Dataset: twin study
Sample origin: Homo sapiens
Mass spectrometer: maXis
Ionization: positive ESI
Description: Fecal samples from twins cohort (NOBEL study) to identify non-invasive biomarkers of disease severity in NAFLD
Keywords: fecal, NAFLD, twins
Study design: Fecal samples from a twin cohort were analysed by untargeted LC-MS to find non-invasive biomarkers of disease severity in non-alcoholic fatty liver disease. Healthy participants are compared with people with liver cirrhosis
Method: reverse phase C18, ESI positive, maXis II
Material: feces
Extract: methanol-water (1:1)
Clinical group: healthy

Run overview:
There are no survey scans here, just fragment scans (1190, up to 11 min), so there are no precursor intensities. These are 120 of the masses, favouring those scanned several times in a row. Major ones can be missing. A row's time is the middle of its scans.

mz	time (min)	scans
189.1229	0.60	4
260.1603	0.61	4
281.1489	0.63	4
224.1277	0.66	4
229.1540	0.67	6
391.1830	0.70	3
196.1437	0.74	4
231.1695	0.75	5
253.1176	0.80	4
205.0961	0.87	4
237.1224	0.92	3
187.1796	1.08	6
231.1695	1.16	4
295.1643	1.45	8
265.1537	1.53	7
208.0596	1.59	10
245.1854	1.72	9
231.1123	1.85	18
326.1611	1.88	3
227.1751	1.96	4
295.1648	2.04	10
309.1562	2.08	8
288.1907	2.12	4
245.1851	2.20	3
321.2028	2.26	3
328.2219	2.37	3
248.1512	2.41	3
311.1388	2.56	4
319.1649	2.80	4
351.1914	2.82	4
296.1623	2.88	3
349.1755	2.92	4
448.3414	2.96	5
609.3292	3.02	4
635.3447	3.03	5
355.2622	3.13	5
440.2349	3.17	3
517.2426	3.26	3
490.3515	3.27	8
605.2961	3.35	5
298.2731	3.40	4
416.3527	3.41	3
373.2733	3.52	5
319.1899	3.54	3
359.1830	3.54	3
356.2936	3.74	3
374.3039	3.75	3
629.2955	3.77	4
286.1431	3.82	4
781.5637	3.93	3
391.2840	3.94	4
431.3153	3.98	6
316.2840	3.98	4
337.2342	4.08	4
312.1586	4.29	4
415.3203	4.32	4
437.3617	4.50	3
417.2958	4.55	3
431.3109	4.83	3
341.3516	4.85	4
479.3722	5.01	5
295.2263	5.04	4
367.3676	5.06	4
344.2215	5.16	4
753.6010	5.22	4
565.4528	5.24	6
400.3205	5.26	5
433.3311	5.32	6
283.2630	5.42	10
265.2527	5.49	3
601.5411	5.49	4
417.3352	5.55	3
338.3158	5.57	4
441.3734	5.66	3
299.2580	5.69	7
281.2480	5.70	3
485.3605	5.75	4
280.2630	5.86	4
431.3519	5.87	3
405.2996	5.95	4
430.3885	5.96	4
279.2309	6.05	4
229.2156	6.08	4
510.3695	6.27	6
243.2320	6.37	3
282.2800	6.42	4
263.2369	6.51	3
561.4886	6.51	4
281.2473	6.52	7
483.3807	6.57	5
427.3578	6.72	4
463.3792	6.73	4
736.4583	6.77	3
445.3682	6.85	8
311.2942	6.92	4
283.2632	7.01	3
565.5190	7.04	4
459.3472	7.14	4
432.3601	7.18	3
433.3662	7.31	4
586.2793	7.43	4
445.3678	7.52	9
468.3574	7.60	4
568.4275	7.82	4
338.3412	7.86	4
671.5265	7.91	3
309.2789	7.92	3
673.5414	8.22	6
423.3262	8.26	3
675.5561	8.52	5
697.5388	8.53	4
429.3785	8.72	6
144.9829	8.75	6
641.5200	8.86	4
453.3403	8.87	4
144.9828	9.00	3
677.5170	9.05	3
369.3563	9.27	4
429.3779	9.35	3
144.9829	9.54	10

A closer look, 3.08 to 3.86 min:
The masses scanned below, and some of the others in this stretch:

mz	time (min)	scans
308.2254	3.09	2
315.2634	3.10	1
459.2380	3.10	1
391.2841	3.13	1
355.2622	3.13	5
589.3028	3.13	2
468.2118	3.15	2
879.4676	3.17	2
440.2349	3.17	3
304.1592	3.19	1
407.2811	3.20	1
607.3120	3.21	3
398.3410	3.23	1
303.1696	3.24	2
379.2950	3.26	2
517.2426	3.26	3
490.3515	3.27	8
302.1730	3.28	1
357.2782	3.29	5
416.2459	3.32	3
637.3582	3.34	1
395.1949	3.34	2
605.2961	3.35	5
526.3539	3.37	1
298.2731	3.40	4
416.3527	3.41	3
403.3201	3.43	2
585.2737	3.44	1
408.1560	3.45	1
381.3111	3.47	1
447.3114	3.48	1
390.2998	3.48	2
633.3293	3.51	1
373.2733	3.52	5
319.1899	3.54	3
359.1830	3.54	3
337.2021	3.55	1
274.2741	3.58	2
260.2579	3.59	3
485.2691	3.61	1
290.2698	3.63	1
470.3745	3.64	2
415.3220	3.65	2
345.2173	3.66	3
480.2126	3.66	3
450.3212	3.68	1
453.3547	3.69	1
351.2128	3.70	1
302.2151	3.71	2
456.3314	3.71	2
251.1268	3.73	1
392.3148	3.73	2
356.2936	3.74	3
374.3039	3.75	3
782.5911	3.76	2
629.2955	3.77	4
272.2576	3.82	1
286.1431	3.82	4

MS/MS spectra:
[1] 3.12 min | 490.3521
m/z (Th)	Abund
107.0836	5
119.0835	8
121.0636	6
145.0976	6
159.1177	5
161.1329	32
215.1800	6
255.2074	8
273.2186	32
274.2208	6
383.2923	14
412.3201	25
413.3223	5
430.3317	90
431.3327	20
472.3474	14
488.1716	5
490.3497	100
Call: C29H48NO5+; most likely C29H47NO5 as [M+H]+. No structure assigned. Estimated probability 0.90.
Possible structures for C29H47NO5 [M+H]+ (probability): 15% CC(=O)OC1CC(CO)CNC12OC1CC3C4CCC5CC(O)CCC5(C)C4CCC3(C)C1C2C (in silico) | 3% CC(=O)OC1CCC2(C)C(CCC3C2CCC2(C)C3CC3OC4(NCC(CO)CC4O)C(C)C32)C1 (in silico) | 82% not listed
Peaks: 490.3497: C29H48NO5+ (precursor) | 430.3317: C27H44NO3+ loss of C2H4O2 | 412.3201: C27H42NO2+ loss of C2H6O3 | 383.2923: C26H39O2+ | 273.2186: C19H29O+ | 255.2074: C19H27+ | 121.0636: C8H9O+ | 119.0835: C9H11+ | 107.0836: C8H11+

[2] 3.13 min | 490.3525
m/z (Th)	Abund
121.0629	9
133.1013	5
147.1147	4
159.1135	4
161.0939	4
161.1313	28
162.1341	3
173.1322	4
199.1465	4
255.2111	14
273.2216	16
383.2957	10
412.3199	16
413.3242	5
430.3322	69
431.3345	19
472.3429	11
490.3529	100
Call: C29H48NO5+; most likely C29H47NO5 as [M+H]+. No structure assigned. Estimated probability 0.93.
Possible structures for C29H47NO5 [M+H]+ (probability): 15% CC(=O)OC1CC(CO)CNC12OC1CC3C4CCC5CC(O)CCC5(C)C4CCC3(C)C1C2C (in silico) | 3% CC(=O)OC1CCC2(C)C(CCC3C2CCC2(C)C3CC3OC4(NCC(CO)CC4O)C(C)C32)C1 (in silico) | 82% not listed
Peaks: 490.3529: C29H48NO5+ (precursor) | 472.3429: C29H46NO4+ loss of H2O | 430.3322: C27H44NO3+ loss of C2H4O2 | 412.3199: C27H42NO2+ loss of C2H6O3 | 273.2216: C19H29O+ | 255.2111: C19H27+ | 199.1465: C15H19+ | 173.1322: C13H17+ | 161.1313: C12H17+ | 161.0939: C11H13O+ | 147.1147: C11H15+ | 133.1013: C10H13+ | 121.0629: C8H9O+

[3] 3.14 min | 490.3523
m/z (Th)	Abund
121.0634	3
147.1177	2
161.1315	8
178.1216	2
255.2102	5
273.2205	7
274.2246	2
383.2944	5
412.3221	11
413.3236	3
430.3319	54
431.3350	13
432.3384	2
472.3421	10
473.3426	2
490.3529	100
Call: C29H48NO5+; most likely C29H47NO5 as [M+H]+. No structure assigned. Estimated probability 0.94.
Possible structures for C29H47NO5 [M+H]+ (probability): 15% CC(=O)OC1CC(CO)CNC12OC1CC3C4CCC5CC(O)CCC5(C)C4CCC3(C)C1C2C (in silico) | 3% CC(=O)OC1CCC2(C)C(CCC3C2CCC2(C)C3CC3OC4(NCC(CO)CC4O)C(C)C32)C1 (in silico) | 82% not listed
Peaks: 490.3529: C29H48NO5+ (precursor) | 472.3421: C29H46NO4+ loss of H2O | 430.3319: C27H44NO3+ loss of C2H4O2 | 383.2944: C26H39O2+ | 273.2205: C19H29O+ | 255.2102: C19H27+ | 161.1315: C12H17+ | 121.0634: C8H9O+

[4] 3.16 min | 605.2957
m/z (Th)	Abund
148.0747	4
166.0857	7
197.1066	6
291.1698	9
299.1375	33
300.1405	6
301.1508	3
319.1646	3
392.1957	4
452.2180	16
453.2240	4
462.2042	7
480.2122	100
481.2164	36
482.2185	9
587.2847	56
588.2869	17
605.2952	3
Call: C33H41N4O7+; most likely C33H40N4O7 as [M+H]+. No structure assigned. Estimated probability 0.96. Class: Tetrapyrroles and derivatives.
Peaks: 605.2952: C33H41N4O7+ (precursor) | 587.2847: C33H39N4O6+ loss of H2O | 462.2042: C31H28NO3+ | 299.1375: C17H19N2O3+ | 197.1066: C13H13N2+ | 166.0857: C9H12NO2+

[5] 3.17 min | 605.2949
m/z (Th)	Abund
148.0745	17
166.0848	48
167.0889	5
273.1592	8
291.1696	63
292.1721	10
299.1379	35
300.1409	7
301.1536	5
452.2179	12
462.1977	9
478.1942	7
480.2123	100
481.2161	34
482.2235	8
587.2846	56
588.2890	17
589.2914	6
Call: C33H41N4O7+; most likely C33H40N4O7 as [M+H]+. No structure assigned. Estimated probability 0.96.
Peaks: 587.2846: C33H39N4O6+ loss of H2O | 482.2235: C26H32N3O6+ | 462.1977: C26H28N3O5+ | 301.1536: C17H21N2O3+ | 299.1379: C17H19N2O3+ | 273.1592: C16H21N2O2+ | 166.0848: C9H12NO2+ | 148.0745: C9H10NO+

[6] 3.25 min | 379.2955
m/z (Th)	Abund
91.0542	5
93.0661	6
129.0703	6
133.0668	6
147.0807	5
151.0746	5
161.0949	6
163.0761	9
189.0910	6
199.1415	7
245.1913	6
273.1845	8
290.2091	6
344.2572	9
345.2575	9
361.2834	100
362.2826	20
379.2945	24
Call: C22H39N2O3+; most likely C22H38N2O3 as [M+H]+. No structure assigned. Estimated probability 0.77.
Peaks: 379.2945: C22H39N2O3+ (precursor) | 361.2834: C22H37N2O2+ loss of H2O | 344.2572: C22H34NO2+ loss of H2O + NH3 | 290.2091: C18H28NO2+ loss of C4H11NO | 199.1415: C10H19N2O2+ | 189.0910: C12H13O2+ | 161.0949: C11H13O+ | 151.0746: C9H11O2+ | 147.0807: C10H11O+ | 129.0703: C10H9+ | 93.0661: C2H9N2O2+ | 91.0542: C7H7+

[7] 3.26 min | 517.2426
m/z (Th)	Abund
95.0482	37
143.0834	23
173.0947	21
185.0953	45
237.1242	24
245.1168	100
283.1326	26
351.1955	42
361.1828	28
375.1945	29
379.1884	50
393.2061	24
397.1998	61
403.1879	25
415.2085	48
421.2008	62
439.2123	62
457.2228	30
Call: C28H37O9+; most likely C28H36O9 as [M+H]+. No structure assigned. Estimated probability 0.94.
Peaks: 457.2228: C26H33O7+ loss of C2H4O2 | 421.2008: C26H29O5+ | 415.2085: C24H31O6+ | 403.1879: C26H27O4+ | 397.1998: C24H29O5+ | 379.1884: C24H27O4+ | 375.1945: C25H27O3+ | 361.1828: C17H29O8+ | 351.1955: C23H27O3+ | 283.1326: C18H19O3+ | 245.1168: C15H17O3+ | 237.1242: C17H17O+ | 185.0953: C13H13O+ | 173.0947: C12H13O+ | 143.0834: C11H11+ | 95.0482: C6H7O+

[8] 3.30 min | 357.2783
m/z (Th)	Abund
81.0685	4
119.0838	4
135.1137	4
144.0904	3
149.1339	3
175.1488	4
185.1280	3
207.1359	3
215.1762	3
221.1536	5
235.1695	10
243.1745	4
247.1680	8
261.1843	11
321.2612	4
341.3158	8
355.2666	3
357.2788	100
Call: Formula only (level 4): ion C24H37O2+; adduct uncertain.
Peaks: 357.2788: C24H37O2+ (precursor) | 261.1843: C17H25O2+ loss of C7H12 | 247.1680: C16H23O2+ | 243.1745: C17H23O+ | 235.1695: C15H23O2+ | 221.1536: C14H21O2+ | 215.1762: C16H23+ | 207.1359: C13H19O2+ | 119.0838: C9H11+ | 81.0685: C6H9+

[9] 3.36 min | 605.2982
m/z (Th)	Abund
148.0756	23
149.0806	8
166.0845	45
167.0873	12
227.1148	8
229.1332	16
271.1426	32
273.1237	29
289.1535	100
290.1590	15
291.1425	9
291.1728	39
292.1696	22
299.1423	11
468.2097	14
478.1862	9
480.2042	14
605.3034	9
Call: Composition C33H41N4O7+; not identified further. Estimated probability 0.92. Class: Tetrapyrroles and derivatives.
Peaks: 299.1423: C22H19O+ | 292.1696: C20H22NO+ | 291.1728: C21H23O+ | 289.1535: C16H21N2O3+ | 271.1426: C16H19N2O2+ | 229.1332: C14H17N2O+ | 227.1148: C14H15N2O+ | 166.0845: C9H12NO2+ | 148.0756: C9H10NO+

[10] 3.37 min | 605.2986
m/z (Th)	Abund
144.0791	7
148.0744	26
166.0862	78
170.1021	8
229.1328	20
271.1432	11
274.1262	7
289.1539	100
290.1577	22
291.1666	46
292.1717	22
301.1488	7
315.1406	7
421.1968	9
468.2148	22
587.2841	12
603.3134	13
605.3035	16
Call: Composition C33H41N4O7+; not identified further. Estimated probability 0.92.
Peaks: 587.2841: C33H39N4O6+ loss of H2O | 468.2148: C30H30NO4+ | 301.1488: C12H21N4O5+ | 289.1539: C16H21N2O3+ | 274.1262: C12H20NO6+ | 271.1432: C16H19N2O2+ | 229.1328: C14H17N2O+ | 166.0862: C9H12NO2+ | 148.0744: C9H10NO+ | 144.0791: C10H10N+

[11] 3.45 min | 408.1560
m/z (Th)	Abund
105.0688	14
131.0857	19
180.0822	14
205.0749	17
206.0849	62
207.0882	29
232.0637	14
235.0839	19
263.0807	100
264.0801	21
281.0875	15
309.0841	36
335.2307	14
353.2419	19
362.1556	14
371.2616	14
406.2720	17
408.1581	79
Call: Neutral losses: C8H13NO5 to 205.0749. Low-mass fragments fit 131.0857 C10H11+. Formula: undetermined. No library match.

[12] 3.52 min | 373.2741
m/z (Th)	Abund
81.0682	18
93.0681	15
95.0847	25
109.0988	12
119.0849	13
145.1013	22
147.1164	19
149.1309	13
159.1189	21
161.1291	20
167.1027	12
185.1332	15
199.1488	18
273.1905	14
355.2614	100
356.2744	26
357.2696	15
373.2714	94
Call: Composition C24H37O3+; not identified further. Estimated probability 0.97. Class: Steroids and steroid derivatives.
Peaks: 373.2714: C24H37O3+ (precursor) | 355.2614: C24H35O2+ loss of H2O | 149.1309: C11H17+ | 147.1164: C11H15+ | 145.1013: C11H13+ | 119.0849: C9H11+ | 95.0847: C7H11+ | 93.0681: C7H9+ | 81.0682: C6H9+

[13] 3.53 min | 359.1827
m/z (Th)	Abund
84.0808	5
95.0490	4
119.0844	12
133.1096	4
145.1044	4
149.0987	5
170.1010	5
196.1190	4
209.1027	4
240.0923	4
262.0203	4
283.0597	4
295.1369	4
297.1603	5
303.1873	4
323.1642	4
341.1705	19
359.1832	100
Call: Neutral losses: H2O to 341.1705. Low-mass fragments fit 170.1010 C6H12N5O+, 84.0808 C5H10N+. Formula: undetermined. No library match.

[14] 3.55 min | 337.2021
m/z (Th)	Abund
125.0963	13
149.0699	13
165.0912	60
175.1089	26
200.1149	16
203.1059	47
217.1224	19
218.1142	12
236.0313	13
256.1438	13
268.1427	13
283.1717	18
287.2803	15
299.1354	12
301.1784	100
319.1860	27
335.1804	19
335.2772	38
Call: Best ion formula, uncertain: C19H29O5+. This ion alone may not settle the call. Estimated probability 0.54.
Peaks: 319.1860: C19H27O4+ loss of H2O | 301.1784: C19H25O3+ loss of 2 H2O | 217.1224: C14H17O2+ | 203.1059: C13H15O2+ | 175.1089: C12H15O+ | 165.0912: C10H13O2+ | 125.0963: C8H13O+

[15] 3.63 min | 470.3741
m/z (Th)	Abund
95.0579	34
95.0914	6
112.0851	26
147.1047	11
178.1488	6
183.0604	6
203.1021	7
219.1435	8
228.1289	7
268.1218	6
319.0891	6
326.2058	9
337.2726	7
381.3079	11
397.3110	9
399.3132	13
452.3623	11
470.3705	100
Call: Neutral losses: H2O to 452.3623. Formula: undetermined. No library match.

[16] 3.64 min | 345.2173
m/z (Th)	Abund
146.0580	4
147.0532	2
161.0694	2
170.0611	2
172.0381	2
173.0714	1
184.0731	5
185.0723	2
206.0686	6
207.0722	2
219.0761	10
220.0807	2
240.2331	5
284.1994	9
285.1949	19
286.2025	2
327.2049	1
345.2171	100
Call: C20H29N2O3+; most likely C20H28N2O3 as [M+H]+. No structure assigned. Estimated probability 0.82.
Peaks: 345.2171: C20H29N2O3+ (precursor) | 327.2049: C20H27N2O2+ loss of H2O | 285.1949: C18H25N2O+ loss of C2H4O2 | 284.1994: C19H26NO+ loss of CH3NO2 | 219.0761: C11H11N2O3+ | 172.0381: C10H6NO2+ | 161.0694: C9H9N2O+ | 147.0532: C8H7N2O+ | 146.0580: C9H8NO+

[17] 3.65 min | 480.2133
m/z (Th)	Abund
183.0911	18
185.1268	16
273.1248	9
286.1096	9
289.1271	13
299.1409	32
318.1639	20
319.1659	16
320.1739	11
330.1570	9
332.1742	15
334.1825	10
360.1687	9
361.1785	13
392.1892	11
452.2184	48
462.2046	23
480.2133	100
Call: Formula C24H26FN7O3 ([M+H]+), rings plus double bonds: 15. No structure assigned.
Peaks: 480.2133: C24H27FN7O3+ (precursor) | 462.2046: C24H25FN7O2+ loss of H2O | 452.2184: C23H27FN7O2+ loss of CO | 334.1825: C16H24N5O3+ | 289.1271: C14H17N4O3+ | 185.1268: C9H17N2O2+

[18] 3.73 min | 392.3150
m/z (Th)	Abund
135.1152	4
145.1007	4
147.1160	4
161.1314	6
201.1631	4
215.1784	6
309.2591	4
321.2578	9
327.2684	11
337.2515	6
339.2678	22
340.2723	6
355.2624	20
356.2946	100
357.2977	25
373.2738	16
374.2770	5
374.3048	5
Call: Composition C24H42NO3+; not identified further. Estimated probability 1.00. Class: Steroids and steroid derivatives.
Peaks: 374.3048: C24H40NO2+ loss of H2O | 356.2946: C24H38NO+ loss of 2 H2O | 339.2678: C24H35O+ loss of 2 H2O + NH3 | 327.2684: C23H35O+ | 321.2578: C24H33+ | 215.1784: C16H23+ | 161.1314: C12H17+ | 147.1160: C11H15+

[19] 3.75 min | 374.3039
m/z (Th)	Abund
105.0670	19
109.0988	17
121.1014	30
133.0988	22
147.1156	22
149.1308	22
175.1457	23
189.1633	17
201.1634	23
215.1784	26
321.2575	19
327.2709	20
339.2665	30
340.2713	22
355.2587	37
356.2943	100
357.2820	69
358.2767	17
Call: Composition C24H40NO2+; not identified further. Estimated probability 0.97.
Possible structures (probability): 6% CC(CCC(N)=O)C1CCC2C3CC=C4CC(O)CCC4(C)C3CCC12C as [M+H]+ | 5% CC(CCC(=O)O)C1CCC2C3CCC4CC(N)CCC4(C)C3CC(O)C12C as [M+H-H2O]+ | 4% CC(CCC(N)=O)C1CCC2C3=CCC4CC(O)CCC4(C)C3CCC21C as [M+H]+ | 85% not listed
Peaks: 356.2943: C24H38NO+ loss of H2O | 339.2665: C24H35O+ loss of H2O + NH3 | 321.2575: C24H33+ loss of 2 H2O + NH3 | 215.1784: C16H23+ | 201.1634: C15H21+ | 189.1633: C14H21+ | 175.1457: C13H19+ | 149.1308: C11H17+ | 147.1156: C11H15+ | 133.0988: C10H13+ | 121.1014: C9H13+

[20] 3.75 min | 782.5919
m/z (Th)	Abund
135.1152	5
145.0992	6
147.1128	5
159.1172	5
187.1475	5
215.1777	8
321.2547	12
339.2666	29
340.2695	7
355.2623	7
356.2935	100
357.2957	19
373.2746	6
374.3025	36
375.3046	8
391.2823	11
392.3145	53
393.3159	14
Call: Composition C48H80NO7+; not identified further. Estimated probability 0.93.
Peaks: 392.3145: C24H42NO3+ | 391.2823: C24H39O4+ | 374.3025: C24H40NO2+ | 356.2935: C24H38NO+ | 355.2623: C24H35O2+ | 339.2666: C24H35O+ | 321.2547: C24H33+ | 215.1777: C16H23+ | 187.1475: C14H19+ | 145.0992: C11H13+ | 135.1152: C10H15+

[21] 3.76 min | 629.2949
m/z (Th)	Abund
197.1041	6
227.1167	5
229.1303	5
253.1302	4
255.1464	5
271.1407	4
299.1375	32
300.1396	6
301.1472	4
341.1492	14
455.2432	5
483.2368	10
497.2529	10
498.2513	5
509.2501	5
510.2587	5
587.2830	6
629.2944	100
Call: Neutral losses: C2H2O to 587.2830, C5H8O4 to 497.2529, C6H10O4 to 483.2368. Formula: undetermined. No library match.

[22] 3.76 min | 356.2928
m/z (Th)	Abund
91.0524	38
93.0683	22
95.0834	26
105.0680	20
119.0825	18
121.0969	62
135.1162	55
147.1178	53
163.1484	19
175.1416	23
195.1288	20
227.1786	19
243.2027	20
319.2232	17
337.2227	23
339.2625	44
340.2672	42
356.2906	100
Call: Best ion formula, uncertain: C24H38NO+. A better scan would help confirm this. Much of the strong signal is not assigned to this ion.

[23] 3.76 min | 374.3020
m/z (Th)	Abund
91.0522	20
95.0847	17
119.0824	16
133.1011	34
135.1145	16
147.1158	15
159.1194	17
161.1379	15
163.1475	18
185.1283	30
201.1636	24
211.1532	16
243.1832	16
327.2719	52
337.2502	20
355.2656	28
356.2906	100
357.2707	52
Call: Composition C24H40NO2+; not identified further. A better scan would help confirm this.

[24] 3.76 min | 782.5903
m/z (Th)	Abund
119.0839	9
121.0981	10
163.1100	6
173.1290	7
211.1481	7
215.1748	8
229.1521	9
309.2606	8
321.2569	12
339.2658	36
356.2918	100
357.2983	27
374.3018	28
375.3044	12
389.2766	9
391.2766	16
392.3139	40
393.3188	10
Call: Composition C48H80NO7+; not identified further. Estimated probability 0.93.
Peaks: 392.3139: C24H42NO3+ | 374.3018: C24H40NO2+ | 357.2983: C21H41O4+ | 356.2918: C24H38NO+ | 339.2658: C24H35O+ | 321.2569: C24H33+ | 211.1481: C16H19+ | 163.1100: C11H15O+ | 119.0839: C9H11+

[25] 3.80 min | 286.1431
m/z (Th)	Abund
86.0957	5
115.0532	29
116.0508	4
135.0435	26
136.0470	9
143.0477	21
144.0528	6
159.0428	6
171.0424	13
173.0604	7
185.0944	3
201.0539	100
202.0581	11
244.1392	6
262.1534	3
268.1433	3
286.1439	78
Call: [M+H]+ of C17H19NO3. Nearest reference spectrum Piperine, O=C(C=CC=Cc1ccc2c(c1)OCO2)N1CCCCC1; the fit is partial, so an isomer is as likely.
Peaks: 286.1439: C17H20NO3+ (precursor) | 201.0539: C12H9O3+ loss of C5H11N | 171.0424: C11H7O2+ | 159.0428: C10H7O2+ | 143.0477: C10H7O+ | 135.0435: C8H7O2+ | 115.0532: C9H7+

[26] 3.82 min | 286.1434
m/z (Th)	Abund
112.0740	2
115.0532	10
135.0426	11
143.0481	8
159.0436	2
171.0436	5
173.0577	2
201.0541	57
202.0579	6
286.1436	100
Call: Neutral formula C17H19NO3 ([M+H]+); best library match Piperine, SMILES O=C(C=CC=Cc1ccc2c(c1)OCO2)N1CCCCC1.
Peaks: 286.1436: C17H20NO3+ (precursor) | 201.0541: C12H9O3+ (piece *C(=O)C=CC=Cc1ccc2c(c1)OCO2) | 173.0577: C11H9O2+ (piece *C=CC=Cc1ccc2c(c1)OCO2) | 171.0436: C11H7O2+ | 159.0436: C10H7O2+ | 143.0481: C10H7O+ | 135.0426: C8H7O2+ | 115.0532: C9H7+ | 112.0740: C6H10NO+ (piece *C(=O)N1CCCCC1)

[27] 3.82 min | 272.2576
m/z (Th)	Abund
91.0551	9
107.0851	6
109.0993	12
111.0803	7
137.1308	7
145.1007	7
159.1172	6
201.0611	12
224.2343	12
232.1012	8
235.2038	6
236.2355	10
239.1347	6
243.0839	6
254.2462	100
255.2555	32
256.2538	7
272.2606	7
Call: C16H34NO2+; most likely C16H33NO2 as [M+H]+. No structure assigned. Estimated probability 0.92.
Peaks: 254.2462: C16H32NO+ loss of H2O | 236.2355: C16H30N+ loss of 2 H2O | 224.2343: C15H30N+ loss of CH4O2 | 137.1308: C10H17+ | 111.0803: C7H11O+ | 109.0993: C8H13+ | 107.0851: C8H11+

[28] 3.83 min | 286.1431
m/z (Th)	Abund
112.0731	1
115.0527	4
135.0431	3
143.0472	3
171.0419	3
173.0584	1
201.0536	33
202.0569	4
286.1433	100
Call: Neutral formula C17H19NO3 ([M+H]+); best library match Piperine, SMILES O=C(C=CC=Cc1ccc2c(c1)OCO2)N1CCCCC1.
Peaks: 286.1433: C17H20NO3+ (precursor) | 201.0536: C12H9O3+ (piece *C(=O)C=CC=Cc1ccc2c(c1)OCO2) | 173.0584: C11H9O2+ (piece *C=CC=Cc1ccc2c(c1)OCO2) | 171.0419: C11H7O2+ | 143.0472: C10H7O+ | 135.0431: C8H7O2+ | 115.0527: C9H7+

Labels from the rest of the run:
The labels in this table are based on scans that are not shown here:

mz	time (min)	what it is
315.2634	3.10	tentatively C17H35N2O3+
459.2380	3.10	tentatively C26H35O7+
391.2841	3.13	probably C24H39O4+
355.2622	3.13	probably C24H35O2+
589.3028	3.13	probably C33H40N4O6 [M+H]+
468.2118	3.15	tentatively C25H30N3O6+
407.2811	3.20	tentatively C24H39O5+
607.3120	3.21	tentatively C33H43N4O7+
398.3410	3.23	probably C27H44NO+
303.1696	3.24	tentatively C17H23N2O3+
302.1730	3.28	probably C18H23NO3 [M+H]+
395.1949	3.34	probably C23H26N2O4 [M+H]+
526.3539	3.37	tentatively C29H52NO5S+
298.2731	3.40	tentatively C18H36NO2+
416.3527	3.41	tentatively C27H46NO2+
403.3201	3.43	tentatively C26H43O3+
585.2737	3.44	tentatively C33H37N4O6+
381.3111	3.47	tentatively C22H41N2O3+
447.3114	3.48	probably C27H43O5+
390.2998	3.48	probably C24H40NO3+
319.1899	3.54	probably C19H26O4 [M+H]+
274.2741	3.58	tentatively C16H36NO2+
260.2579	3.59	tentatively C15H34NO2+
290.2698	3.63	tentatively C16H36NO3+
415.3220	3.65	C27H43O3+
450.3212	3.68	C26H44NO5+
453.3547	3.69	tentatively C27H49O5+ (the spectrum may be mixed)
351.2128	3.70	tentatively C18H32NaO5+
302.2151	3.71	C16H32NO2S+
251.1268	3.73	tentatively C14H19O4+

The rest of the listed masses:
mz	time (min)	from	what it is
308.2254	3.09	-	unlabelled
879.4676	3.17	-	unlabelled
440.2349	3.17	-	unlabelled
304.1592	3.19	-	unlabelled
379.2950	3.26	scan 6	probably C22H38N2O3 [M+H]+
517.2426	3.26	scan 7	probably C28H36O9 [M+H]+
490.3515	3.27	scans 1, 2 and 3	probably C29H47NO5 [M+H]+
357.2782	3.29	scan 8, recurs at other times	C24H37O2+ (perhaps background, or a peak's tail)
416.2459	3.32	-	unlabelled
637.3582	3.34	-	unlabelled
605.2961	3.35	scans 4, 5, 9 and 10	probably C33H40N4O7 [M+H]+
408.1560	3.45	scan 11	unlabelled
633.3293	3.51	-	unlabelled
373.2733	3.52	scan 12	C24H37O3+
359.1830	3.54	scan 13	unlabelled
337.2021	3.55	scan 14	tentatively C19H29O5+
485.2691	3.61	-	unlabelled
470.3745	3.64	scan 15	unlabelled
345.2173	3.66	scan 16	probably C20H28N2O3 [M+H]+
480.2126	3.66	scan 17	probably C24H26FN7O3 [M+H]+
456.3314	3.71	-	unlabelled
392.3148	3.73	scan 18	C24H42NO3+
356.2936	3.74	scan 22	tentatively C24H38NO+ (the spectrum may be mixed)
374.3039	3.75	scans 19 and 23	C24H40NO2+
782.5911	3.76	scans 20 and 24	C48H80NO7+
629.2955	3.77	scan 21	unlabelled
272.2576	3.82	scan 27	probably C16H33NO2 [M+H]+
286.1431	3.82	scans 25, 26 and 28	putatively Piperine, C17H19NO3 [M+H]+